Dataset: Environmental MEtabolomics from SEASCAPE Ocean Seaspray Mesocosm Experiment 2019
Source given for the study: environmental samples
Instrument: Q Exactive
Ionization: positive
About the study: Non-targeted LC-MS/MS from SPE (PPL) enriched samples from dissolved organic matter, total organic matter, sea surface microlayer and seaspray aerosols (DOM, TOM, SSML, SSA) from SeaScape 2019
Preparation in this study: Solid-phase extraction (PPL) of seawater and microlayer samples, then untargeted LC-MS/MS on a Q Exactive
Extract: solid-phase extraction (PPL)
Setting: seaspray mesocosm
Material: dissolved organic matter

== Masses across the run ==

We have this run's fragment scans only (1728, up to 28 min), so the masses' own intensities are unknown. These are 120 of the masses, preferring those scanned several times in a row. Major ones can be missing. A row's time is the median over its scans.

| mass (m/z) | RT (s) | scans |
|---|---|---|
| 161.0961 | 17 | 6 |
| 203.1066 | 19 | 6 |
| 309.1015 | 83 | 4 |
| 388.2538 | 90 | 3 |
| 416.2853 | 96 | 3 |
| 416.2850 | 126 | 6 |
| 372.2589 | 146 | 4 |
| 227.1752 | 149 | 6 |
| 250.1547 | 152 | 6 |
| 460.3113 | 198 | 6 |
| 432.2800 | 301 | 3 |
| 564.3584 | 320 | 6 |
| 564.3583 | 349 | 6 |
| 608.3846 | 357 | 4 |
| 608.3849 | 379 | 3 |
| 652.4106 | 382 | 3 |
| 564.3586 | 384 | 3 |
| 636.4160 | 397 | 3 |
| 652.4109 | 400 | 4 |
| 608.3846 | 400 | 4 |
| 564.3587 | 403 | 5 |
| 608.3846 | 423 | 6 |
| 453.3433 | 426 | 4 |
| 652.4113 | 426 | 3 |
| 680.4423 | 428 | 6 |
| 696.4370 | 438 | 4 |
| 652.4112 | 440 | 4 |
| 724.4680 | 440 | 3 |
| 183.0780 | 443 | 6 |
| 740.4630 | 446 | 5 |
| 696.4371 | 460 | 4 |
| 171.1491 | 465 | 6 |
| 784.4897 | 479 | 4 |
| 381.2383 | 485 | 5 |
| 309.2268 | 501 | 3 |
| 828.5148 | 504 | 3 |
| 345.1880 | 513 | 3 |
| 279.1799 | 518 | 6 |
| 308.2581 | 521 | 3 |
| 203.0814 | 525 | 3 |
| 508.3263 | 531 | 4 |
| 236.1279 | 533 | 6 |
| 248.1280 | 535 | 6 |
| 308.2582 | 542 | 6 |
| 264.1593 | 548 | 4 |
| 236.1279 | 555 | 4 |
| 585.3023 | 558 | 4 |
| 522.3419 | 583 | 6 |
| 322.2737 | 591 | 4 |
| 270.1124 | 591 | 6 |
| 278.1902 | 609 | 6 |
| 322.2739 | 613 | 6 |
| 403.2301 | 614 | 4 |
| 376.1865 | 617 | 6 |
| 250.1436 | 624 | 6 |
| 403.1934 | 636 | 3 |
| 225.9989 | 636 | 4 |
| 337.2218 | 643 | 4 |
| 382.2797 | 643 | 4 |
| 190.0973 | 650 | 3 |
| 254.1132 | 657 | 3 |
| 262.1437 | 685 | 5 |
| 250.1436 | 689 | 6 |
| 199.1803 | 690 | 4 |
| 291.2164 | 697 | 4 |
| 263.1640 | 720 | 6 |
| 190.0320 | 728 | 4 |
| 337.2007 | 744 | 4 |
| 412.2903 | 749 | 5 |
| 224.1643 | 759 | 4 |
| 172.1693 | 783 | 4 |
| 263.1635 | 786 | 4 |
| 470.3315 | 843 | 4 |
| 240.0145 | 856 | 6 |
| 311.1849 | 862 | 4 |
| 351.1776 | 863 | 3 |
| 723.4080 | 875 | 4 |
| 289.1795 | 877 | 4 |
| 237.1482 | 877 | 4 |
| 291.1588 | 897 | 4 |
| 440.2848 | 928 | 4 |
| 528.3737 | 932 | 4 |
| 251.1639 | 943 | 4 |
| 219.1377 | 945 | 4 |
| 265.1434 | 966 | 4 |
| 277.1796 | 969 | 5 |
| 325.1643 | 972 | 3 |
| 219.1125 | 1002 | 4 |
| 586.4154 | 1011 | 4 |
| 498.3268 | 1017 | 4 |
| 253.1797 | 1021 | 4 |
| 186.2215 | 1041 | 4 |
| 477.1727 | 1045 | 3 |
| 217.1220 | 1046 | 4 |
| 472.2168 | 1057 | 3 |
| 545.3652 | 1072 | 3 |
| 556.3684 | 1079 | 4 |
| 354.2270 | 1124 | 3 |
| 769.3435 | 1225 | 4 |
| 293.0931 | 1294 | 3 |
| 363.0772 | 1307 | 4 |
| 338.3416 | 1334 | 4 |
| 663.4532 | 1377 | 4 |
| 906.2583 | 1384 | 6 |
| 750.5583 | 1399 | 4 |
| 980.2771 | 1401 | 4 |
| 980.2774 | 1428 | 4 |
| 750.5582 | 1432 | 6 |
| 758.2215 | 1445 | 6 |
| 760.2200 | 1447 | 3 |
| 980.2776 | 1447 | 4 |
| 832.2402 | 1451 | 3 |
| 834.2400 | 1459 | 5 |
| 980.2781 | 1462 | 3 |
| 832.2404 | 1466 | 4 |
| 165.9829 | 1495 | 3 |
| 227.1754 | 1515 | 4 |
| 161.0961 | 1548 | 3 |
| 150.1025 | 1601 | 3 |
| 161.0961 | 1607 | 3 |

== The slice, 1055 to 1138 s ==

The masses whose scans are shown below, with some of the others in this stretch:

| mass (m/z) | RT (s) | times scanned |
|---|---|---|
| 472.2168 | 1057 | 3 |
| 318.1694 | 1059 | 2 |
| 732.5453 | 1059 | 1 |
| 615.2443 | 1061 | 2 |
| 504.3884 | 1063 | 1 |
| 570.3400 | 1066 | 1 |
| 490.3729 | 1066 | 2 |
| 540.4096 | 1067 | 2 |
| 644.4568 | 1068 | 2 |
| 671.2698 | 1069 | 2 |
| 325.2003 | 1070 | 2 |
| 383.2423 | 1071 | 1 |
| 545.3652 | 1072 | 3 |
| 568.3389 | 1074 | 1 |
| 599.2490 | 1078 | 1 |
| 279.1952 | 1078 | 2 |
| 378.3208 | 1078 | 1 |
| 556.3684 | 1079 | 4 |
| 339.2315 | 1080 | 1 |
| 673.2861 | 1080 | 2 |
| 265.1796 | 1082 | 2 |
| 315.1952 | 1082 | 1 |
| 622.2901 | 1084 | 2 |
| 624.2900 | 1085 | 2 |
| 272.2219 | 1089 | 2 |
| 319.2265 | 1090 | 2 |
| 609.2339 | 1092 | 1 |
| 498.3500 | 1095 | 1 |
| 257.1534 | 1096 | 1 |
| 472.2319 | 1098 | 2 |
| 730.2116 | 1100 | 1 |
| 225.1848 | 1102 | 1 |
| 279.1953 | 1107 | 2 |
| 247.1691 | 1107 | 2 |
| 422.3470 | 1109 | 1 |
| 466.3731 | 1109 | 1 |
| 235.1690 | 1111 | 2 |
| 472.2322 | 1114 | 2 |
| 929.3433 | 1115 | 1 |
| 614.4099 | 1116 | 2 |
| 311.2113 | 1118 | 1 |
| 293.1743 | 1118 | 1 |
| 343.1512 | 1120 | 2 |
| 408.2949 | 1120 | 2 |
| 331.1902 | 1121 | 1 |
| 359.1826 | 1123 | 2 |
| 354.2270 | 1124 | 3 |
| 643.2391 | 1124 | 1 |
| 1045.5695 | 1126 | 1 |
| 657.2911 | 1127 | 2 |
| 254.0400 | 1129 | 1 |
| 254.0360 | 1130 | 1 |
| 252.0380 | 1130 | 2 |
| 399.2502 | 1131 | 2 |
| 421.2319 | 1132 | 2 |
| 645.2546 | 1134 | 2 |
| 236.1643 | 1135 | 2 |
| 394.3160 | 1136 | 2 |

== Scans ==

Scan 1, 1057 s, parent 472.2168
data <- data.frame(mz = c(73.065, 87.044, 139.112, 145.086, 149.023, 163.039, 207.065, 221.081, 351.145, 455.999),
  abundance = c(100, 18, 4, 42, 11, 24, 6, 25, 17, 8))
Ion C22H34NO10+, likely [M+NH4]+ of C22H30O10; structure open.
Annotated peaks:
- 73.065 C4H9O+
- 87.044 C4H7O2+
- 139.112 C9H15O+
- 145.086 C7H13O3+
- 149.023 C8H5O3+
- 163.039 C9H7O3+
- 207.065 C11H11O4+
- 221.081 C12H13O4+
- 351.145 C21H21NO4+•

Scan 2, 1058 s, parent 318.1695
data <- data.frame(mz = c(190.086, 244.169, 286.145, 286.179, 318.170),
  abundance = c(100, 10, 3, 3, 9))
The ion is C18H24NO4+. Class: Isocoumarans.
Annotated peaks:
- 190.086 C11H12NO2+ loss of C7H12O2
- 244.169 C16H22NO+ loss of C2H2O3
- 318.170 C18H24NO4+ precursor

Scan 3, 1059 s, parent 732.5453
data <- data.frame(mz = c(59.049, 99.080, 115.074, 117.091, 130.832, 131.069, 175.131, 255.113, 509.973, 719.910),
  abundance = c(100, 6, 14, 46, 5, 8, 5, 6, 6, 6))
Likely PPG (12), CC(O)COC(C)COC(C)COC(C)COC(C)COC(C)COC(C)COC(C)COC(C)COC(C)COC(C)COC(C)CO (C36H74O13, [M+NH4]+). This scan alone may not settle the call.
Candidates for C36H74O13 [M+NH4]+, with the chance of each:
- PPG (12), CC(O)COC(C)COC(C)COC(C)COC(C)COC(C)COC(C)COC(C)COC(C)COC(C)COC(C)COC(C)CO (0.78)
- not listed (0.22)
Annotated peaks:
- 59.049 C3H7O+
- 99.080 C6H11O+
- 115.074 C6H11O2+
- 117.091 C6H13O2+

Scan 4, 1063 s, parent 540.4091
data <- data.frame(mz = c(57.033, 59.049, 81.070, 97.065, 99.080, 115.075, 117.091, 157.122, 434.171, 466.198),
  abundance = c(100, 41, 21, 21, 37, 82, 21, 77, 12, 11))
Ion C27H58NO9+, likely [M+NH4]+ of C27H54O9; structure open. Class: Organooxygen compounds.
Candidates for C27H54O9 [M+NH4]+, with the chance of each:
- C=CCOCC(C)OCC(C)OCC(C)OCC(C)OCC(C)OCC(C)OCC(C)OCC(C)O (in silico) (0.19)
- C=CCOC(C)COC(C)COC(C)COC(C)COC(C)COC(C)COC(C)COC(C)CO (in silico) (0.03)
- not listed (0.78)
Annotated peaks:
- 57.033 C3H5O+
- 59.049 C3H7O+
- 81.070 C6H9+
- 97.065 C6H9O+
- 99.080 C6H11O+
- 115.075 C6H11O2+
- 117.091 C6H13O2+
- 157.122 C9H17O2+

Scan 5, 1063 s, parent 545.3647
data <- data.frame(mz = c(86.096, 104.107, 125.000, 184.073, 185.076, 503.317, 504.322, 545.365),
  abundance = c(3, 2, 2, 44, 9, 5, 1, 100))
Comes out with scan 4, and the two masses fit one molecule, C27H54O9, as [M+NH4]+ there and [M+Na]+ here. Without that clue: Precursor loses C3H6 to 503.317. Fragments with one fitting formula: 86.096 C5H12N+.

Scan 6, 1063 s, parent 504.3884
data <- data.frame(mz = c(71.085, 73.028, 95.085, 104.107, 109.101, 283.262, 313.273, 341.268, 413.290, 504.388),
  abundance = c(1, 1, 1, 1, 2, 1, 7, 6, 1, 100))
Candidate ion formulas, none certain: C27H54NO7+ 0.56. Under C27H54NO7+: peaks explained: 341.268 C20H37O4+, 313.273 C19H37O3+, 109.101 C8H13+, 95.085 C7H11+, 73.028 C3H5O2+, 71.085 C5H11+.

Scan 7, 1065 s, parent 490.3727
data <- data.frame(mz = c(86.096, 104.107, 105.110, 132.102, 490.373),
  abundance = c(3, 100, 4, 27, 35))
[M+H]+ of C26H51NO7; probably LDGCC 16:0, CCCCCCCCCCCCCCCC(=O)OCC(O)COC(OCC[N+](C)(C)C)C(=O)[O-] or a near isomer.
Annotated peaks:
- 104.107 C5H14NO+
- 132.102 C6H14NO2+
- 490.373 C26H52NO7+ precursor

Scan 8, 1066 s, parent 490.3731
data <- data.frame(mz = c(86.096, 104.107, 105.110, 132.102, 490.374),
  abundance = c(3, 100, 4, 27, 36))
The ion is C26H52NO7+.
Annotated peaks:
- 104.107 C5H14NO+
- 132.102 C6H14NO2+
- 490.374 C26H52NO7+ precursor

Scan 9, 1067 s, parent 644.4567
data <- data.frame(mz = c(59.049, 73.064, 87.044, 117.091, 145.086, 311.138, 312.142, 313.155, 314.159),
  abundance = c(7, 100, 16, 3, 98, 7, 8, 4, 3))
Ion C31H66NO12+, likely [M+NH4]+ of C31H62O12; structure open.
Annotated peaks:
- 59.049 C3H7O+
- 73.064 C4H9O+
- 87.044 C4H7O2+
- 145.086 C7H13O3+

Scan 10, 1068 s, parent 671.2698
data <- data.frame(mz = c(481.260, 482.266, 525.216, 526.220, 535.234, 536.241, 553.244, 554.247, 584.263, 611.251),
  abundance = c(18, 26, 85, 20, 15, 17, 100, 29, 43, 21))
Candidate ion formulas, none certain: C36H39N4O9+ 0.15.

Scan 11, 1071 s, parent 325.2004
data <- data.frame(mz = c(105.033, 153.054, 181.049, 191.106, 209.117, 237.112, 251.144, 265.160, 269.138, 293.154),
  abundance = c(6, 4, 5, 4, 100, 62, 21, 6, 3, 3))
Ion C18H29O5+, likely [M+H]+ of C18H28O5; structure open.
Annotated peaks:
- 105.033 C7H5O+
- 181.049 C9H9O4+ loss of C9H20O
- 209.117 C12H17O3+ loss of C6H12O2
- 237.112 C13H17O4+ loss of C5H12O

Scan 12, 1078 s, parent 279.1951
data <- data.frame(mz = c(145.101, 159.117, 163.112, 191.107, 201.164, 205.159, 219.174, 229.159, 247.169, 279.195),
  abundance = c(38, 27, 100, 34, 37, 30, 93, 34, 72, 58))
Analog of Methyl jasmonate (CCC=CCC1C(=O)CCC1CC(=O)OC); mass difference +54.0470, +C4H6. So [M+H]+ of C17H26O3. Treat the relationship as a lead only.
Annotated peaks:
- 145.101 C11H13+ loss of C6H14O3
- 159.117 C12H15+ loss of C5H12O3
- 163.112 C11H15O+ loss of C6H12O2
- 191.107 C12H15O2+ loss of C5H12O
- 201.164 C15H21+ loss of C2H6O3
- 205.159 C14H21O+ loss of C3H6O2
- 219.174 C15H23O+ loss of C2H4O2
- 229.159 C16H21O+
- 247.169 C16H23O2+ loss of CH4O
- 279.195 C17H27O3+ precursor

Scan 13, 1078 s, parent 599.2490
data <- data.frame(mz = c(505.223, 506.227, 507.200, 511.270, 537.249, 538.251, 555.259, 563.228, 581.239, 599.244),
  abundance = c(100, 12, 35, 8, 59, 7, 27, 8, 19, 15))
Ion C33H35N4O7+, likely [M+H]+ of C33H34N4O7; structure open. Class: Tetrapyrroles and derivatives.
Annotated peaks:
- 505.223 C31H29N4O3+ loss of C2H6O4
- 507.200 C30H27N4O4+ loss of C3H8O3
- 511.270 C31H35N4O3+ loss of C2O4
- 537.249 C32H33N4O4+ loss of CH2O3
- 555.259 C32H35N4O5+ loss of CO2
- 563.228 C33H31N4O5+ loss of 2 H2O
- 581.239 C33H33N4O6+ loss of H2O
- 599.244 C33H35N4O7+ precursor

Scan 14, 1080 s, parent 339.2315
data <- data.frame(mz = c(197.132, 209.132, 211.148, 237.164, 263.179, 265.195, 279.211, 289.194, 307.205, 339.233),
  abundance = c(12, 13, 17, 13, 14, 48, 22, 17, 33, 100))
The ion is C23H31O2+.
Annotated peaks:
- 197.132 C15H17+ loss of C8H14O2
- 209.132 C16H17+ loss of C7H14O2
- 211.148 C16H19+ loss of C7H12O2
- 237.164 C18H21+ loss of C5H10O2
- 263.179 C20H23+ loss of C3H8O2
- 265.195 C20H25+ loss of C3H6O2
- 279.211 C21H27+ loss of C2H4O2
- 289.194 C22H25+
- 307.205 C22H27O+ loss of CH4O
- 339.233 C23H31O2+ precursor

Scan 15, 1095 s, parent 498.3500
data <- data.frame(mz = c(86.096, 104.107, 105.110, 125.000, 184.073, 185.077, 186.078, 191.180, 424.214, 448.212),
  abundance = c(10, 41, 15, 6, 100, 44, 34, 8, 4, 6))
Fragments with one fitting formula: 104.107 C5H14NO+, 86.096 C5H12N+.

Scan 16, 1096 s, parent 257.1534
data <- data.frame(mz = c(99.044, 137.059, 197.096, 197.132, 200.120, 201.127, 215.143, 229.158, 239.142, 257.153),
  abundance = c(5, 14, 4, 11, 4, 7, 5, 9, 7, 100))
The ion is C17H21O2+.
Annotated peaks:
- 99.044 C5H7O2+ loss of C12H14
- 137.059 C8H9O2+ loss of C9H12
- 197.096 C14H13O+ loss of C3H8O
- 197.132 C15H17+ loss of C2H4O2
- 200.120 C14H16O+•
- 201.127 C14H17O+ loss of C3H4O
- 215.143 C15H19O+ loss of C2H2O
- 229.158 C16H21O+ loss of CO
- 239.142 C17H19O+ loss of H2O
- 257.153 C17H21O2+ precursor

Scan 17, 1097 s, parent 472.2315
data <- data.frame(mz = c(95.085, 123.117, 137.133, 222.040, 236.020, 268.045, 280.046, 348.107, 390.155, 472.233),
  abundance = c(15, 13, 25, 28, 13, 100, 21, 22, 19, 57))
Ion C26H34NO7+, likely [M+H]+ of C26H33NO7; structure open.
Annotated peaks:
- 95.085 C7H11+
- 123.117 C9H15+
- 137.133 C10H17+
- 222.040 C10H8NO5+
- 236.020 C10H6NO6+
- 268.045 C11H10NO7+
- 280.046 C12H10NO7+ loss of C14H24
- 348.107 C17H18NO7+ loss of C9H16
- 390.155 C20H24NO7+ loss of C6H10
- 472.233 C26H34NO7+ precursor

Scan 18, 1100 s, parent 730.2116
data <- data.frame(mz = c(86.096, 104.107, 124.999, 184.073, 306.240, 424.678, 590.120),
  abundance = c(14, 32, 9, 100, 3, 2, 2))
Fragments with one fitting formula: 104.107 C5H14NO+, 86.096 C5H12N+.

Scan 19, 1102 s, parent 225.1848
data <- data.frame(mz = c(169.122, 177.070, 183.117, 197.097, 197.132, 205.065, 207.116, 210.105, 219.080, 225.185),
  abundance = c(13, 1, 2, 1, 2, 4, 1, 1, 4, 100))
Best ion formula, uncertain: C14H25O2+.

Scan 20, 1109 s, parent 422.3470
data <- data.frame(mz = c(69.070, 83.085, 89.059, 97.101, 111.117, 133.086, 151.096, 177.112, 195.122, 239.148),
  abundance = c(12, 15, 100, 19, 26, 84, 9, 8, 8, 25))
Ion C22H48NO6+, likely [M+NH4]+ of C22H44O6; structure open. Class: Organooxygen compounds.
Candidates for C22H44O6 [M+NH4]+, with the chance of each:
- CCCCCCC=CCCCCOCCOCCOCCOCCOCCO (in silico) (0.14)
- not listed (0.86)
Annotated peaks:
- 69.070 C5H9+
- 83.085 C6H11+
- 97.101 C7H13+
- 111.117 C8H15+
- 151.096 C6H15O4+
- 195.122 C8H19O5+
- 239.148 C10H23O6+ loss of C12H25N

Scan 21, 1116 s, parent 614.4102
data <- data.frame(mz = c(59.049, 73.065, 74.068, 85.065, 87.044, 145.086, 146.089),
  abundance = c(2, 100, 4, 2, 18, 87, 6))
Ion C29H60NO12+, likely [M+NH4]+ of C29H56O12; structure open.
Annotated peaks:
- 73.065 C4H9O+
- 87.044 C4H7O2+
- 145.086 C7H13O3+

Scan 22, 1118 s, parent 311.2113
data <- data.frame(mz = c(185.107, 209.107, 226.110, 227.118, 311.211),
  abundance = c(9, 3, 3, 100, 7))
The ion is C20H27N2O+. Class: Organonitrogen compounds.
Annotated peaks:
- 185.107 C12H13N2+ loss of C8H14O
- 227.118 C14H15N2O+ loss of C6H12
- 311.211 C20H27N2O+ precursor

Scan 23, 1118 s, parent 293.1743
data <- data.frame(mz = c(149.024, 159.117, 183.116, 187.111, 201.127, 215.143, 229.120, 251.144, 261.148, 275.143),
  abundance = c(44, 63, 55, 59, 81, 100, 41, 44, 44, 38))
Ion C17H25O4+, likely [M+H]+ of C17H24O4; structure open.
Candidates for C17H24O4 [M+H]+, with the chance of each:
- C=C1CCC=C(CO)C(=O)CC2C1CC2(C)COC(C)=O (0.29)
- not listed (0.71)
Annotated peaks:
- 149.024 C8H5O3+ loss of C9H20O
- 159.117 C12H15+ loss of C5H10O4
- 183.116 C14H15+
- 187.111 C13H15O+ loss of C4H10O3
- 201.127 C14H17O+ loss of C3H8O3
- 215.143 C15H19O+ loss of C2H6O3
- 261.148 C16H21O3+ loss of CH4O

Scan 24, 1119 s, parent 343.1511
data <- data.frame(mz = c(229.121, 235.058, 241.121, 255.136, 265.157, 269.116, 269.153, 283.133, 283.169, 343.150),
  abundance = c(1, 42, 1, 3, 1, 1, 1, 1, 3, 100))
Ion C18H24NaO5+, likely [M+Na]+ of C18H24O5; structure open.
Annotated peaks:
- 235.058 C10H12NaO5+ loss of C8H12
- 255.136 C15H20NaO2+ loss of C3H4O3
- 343.150 C18H24NaO5+ precursor

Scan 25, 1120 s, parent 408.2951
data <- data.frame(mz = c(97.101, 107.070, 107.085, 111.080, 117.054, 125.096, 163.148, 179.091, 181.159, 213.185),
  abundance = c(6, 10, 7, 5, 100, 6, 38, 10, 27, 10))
Ion C20H42NO7+, likely [M+NH4]+ of C20H38O7; structure open.
Annotated peaks:
- 97.101 C7H13+
- 107.070 C4H11O3+
- 107.085 C8H11+
- 111.080 C7H11O+
- 117.054 C5H9O3+
- 125.096 C8H13O+
- 163.148 C12H19+
- 179.091 C7H15O5+
- 181.159 C12H21O+
- 213.185 C13H25O2+ loss of C7H17NO5

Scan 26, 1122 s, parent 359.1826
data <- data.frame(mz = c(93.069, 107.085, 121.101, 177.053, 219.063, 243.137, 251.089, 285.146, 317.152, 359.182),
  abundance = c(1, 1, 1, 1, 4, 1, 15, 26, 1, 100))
Best ion formula, uncertain: C19H28NaO5+.
Annotated peaks:
- 177.053 C8H10NaO3+ loss of C11H18O2
- 219.063 C10H12NaO4+ loss of C9H16O
- 243.137 C16H19O2+
- 251.089 C11H16NaO5+ loss of C8H12
- 285.146 C16H22NaO3+ loss of C3H6O2
- 359.182 C19H28NaO5+ precursor

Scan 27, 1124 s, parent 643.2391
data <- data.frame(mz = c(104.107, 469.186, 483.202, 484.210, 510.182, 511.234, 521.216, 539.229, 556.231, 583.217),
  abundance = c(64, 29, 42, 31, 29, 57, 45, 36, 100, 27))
Ion C34H35N4O9+, likely [M+H]+ of C34H34N4O9; structure open.
Annotated peaks:
- 104.107 C5H14NO+
- 510.182 C33H24N3O3+
- 511.234 C30H31N4O4+ loss of C4H4O5
- 556.231 C33H34NO7+ loss of CHN3O2
- 583.217 C32H31N4O7+ loss of C2H4O2

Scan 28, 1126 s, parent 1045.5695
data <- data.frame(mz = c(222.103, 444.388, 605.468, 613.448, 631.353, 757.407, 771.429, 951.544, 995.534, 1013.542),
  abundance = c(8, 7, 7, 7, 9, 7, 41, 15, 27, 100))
Best ion formula, uncertain: C54H86NaO18+.
Annotated peaks:
- 605.468 C42H62NaO+
- 631.353 C28H55O15+
- 1013.542 C53H82NaO17+ loss of CH4O

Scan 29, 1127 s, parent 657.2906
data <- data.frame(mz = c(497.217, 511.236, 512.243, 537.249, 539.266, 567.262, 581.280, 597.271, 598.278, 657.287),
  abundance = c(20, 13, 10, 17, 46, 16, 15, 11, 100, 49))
Ion C36H41N4O8+, likely [M+H]+ of C36H40N4O8; structure open.
Candidates for C36H40N4O8 [M+H]+, with the chance of each:
- Cc1c2[nH]c(c1CCC(=O)O)C=c1[nH]c(c(CCC(=O)O)c1C)=Cc1[nH]c(c(CCC(=O)O)c1C)C=c1[nH]c(c(CCC(=O)O)c1C)=C2 (0.06)
- Cc1c2[nH]c(c1CCC(=O)O)C=c1[nH]c(c(CCC(=O)O)c1C)=Cc1[nH]c(c(C)c1CCC(=O)O)C=c1[nH]c(c(CCC(=O)O)c1C)=C2 (0.04)
- not listed (0.90)
Annotated peaks:
- 511.236 C35H31N2O2+
- 512.243 C32H34NO5+ loss of C4H7N3O3
- 567.262 C35H37NO6+•
- 597.271 C34H37N4O6+ loss of C2H4O2
- 657.287 C36H41N4O8+ precursor

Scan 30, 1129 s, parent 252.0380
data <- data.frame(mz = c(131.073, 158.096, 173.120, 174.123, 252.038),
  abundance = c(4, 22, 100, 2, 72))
Ion C12H15BrN+, likely [M+H]+ of C12H14BrN; structure open.
Candidates for C12H14BrN [M+H]+, with the chance of each:
- 6-bromo-2,2,4-trimethyl-1H-quinoline, CC1=CC(C)(C)Nc2ccc(Br)cc21 (0.28)
- 7-bromo-2,2,4-trimethyl-1H-quinoline, CC1=CC(C)(C)Nc2cc(Br)ccc21 (0.10)
- 8-bromo-2,2,4-trimethyl-1H-quinoline, CC1=CC(C)(C)Nc2c(Br)cccc21 (0.06)
- not listed (0.56)
Annotated peaks:
- 158.096 C11H12N+ loss of CH3Br
- 173.120 C12H15N+•
- 252.038 C12H15BrN+ precursor

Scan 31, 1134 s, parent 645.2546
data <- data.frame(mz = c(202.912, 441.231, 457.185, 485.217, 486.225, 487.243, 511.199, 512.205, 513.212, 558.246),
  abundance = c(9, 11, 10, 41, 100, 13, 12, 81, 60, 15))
Candidate ion formulas, none certain: C34H37N4O9+ 0.11. Precursor loses C5H8O4 to 513.212.

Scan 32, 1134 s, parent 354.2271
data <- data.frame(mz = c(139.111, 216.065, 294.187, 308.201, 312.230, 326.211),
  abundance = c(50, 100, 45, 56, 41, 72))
Best ion formula, uncertain: C19H32NO5+. This scan alone may not settle the call.

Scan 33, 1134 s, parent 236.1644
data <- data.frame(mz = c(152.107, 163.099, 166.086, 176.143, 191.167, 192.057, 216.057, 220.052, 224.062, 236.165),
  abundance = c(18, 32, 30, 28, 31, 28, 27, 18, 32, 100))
Ion C14H22NO2+, likely [M+H]+ of C14H21NO2; structure open.
Annotated peaks:
- 152.107 C9H14NO+ loss of C5H8O
- 163.099 C10H13NO+•
- 166.086 C9H12NO2+ loss of C5H10
- 176.143 C12H18N+ loss of C2H4O2
- 191.167 C13H21N+•
- 236.165 C14H22NO2+ precursor

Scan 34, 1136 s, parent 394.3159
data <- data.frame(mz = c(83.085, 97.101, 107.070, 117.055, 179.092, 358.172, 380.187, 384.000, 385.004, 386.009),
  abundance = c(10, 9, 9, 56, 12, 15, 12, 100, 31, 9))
The ion is C20H44NO6+. This scan alone may not settle the call.

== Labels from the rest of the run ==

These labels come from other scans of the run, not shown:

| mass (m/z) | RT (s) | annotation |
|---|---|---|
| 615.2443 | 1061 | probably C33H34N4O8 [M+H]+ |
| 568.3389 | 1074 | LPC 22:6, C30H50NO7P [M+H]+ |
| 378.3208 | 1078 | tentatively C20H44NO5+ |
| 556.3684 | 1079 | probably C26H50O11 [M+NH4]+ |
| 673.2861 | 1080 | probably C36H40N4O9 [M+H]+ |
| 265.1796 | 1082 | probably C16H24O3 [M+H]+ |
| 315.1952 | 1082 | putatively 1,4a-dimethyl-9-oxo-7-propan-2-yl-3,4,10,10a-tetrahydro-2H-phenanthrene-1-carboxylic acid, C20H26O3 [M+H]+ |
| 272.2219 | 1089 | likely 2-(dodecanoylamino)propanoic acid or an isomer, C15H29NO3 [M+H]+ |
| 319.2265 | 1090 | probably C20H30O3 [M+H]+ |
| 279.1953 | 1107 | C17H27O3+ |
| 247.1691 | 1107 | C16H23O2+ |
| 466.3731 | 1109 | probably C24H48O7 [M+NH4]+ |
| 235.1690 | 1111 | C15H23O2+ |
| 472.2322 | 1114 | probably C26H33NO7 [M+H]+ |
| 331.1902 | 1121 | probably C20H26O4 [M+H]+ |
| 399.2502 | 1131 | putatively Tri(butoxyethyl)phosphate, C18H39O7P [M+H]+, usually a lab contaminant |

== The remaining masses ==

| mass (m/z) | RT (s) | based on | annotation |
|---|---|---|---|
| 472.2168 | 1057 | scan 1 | probably C22H30O10 [M+NH4]+ |
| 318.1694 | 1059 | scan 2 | C18H24NO4+ |
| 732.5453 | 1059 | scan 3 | likely PPG (12), C36H74O13 [M+NH4]+, usually a lab contaminant |
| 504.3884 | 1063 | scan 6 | not assigned |
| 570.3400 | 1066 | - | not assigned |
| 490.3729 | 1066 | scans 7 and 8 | likely LDGCC 16:0 or an isomer, C26H51NO7 [M+H]+ |
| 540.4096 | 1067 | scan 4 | probably C27H54O9 [M+NH4]+ |
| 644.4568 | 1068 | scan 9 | probably C31H62O12 [M+NH4]+ |
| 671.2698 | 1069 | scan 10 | not assigned |
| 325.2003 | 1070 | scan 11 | probably C18H28O5 [M+H]+ |
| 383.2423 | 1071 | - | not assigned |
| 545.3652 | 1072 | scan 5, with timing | probably [M+Na]+ of the molecule that gives 540.4096 (C27H54O9) |
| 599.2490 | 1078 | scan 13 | probably C33H34N4O7 [M+H]+ |
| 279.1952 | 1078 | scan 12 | probably C17H26O3 [M+H]+ |
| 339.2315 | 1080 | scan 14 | C23H31O2+ |
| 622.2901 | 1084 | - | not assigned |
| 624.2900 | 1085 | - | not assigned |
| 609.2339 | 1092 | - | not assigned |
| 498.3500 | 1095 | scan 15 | not assigned |
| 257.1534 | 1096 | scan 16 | C17H21O2+ |
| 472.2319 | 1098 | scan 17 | probably C26H33NO7 [M+H]+ |
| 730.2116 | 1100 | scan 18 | not assigned |
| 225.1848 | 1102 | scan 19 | tentatively C14H25O2+ |
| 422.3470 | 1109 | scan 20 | probably C22H44O6 [M+NH4]+ |
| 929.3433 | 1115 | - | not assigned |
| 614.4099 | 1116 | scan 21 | probably C29H56O12 [M+NH4]+ |
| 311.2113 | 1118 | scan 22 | C20H27N2O+ |
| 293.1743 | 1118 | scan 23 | probably C17H24O4 [M+H]+ |
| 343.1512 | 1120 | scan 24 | probably C18H24O5 [M+Na]+ |
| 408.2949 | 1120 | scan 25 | probably C20H38O7 [M+NH4]+ |
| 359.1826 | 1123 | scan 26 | tentatively C19H28NaO5+ |
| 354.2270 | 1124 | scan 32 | tentatively C19H32NO5+ |
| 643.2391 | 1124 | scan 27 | probably C34H34N4O9 [M+H]+ |
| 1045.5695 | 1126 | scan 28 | tentatively C54H86NaO18+ |
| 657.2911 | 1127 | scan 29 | probably C36H40N4O8 [M+H]+ |
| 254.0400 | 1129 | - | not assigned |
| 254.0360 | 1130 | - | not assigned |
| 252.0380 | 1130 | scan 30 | probably C12H14BrN [M+H]+ |
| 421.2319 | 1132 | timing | probably [M+Na]+ of the molecule that gives 399.2502 (putatively Tri(butoxyethyl)phosphate), usually a lab contaminant |
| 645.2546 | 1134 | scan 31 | not assigned |
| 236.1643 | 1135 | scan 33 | probably C14H21NO2 [M+H]+ |
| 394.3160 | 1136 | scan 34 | probably C20H44NO6+ |

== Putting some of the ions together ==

- At 1067 s, 2 masses probably come from one molecule, C27H54O9: 540.4096 [M+NH4]+ and 545.3652 [M+Na]+.
- At 1131 s, 2 masses probably come from one molecule, putatively Tri(butoxyethyl)phosphate (C18H39O7P), usually a lab contaminant: 399.2502 [M+H]+ and 421.2319 [M+Na]+.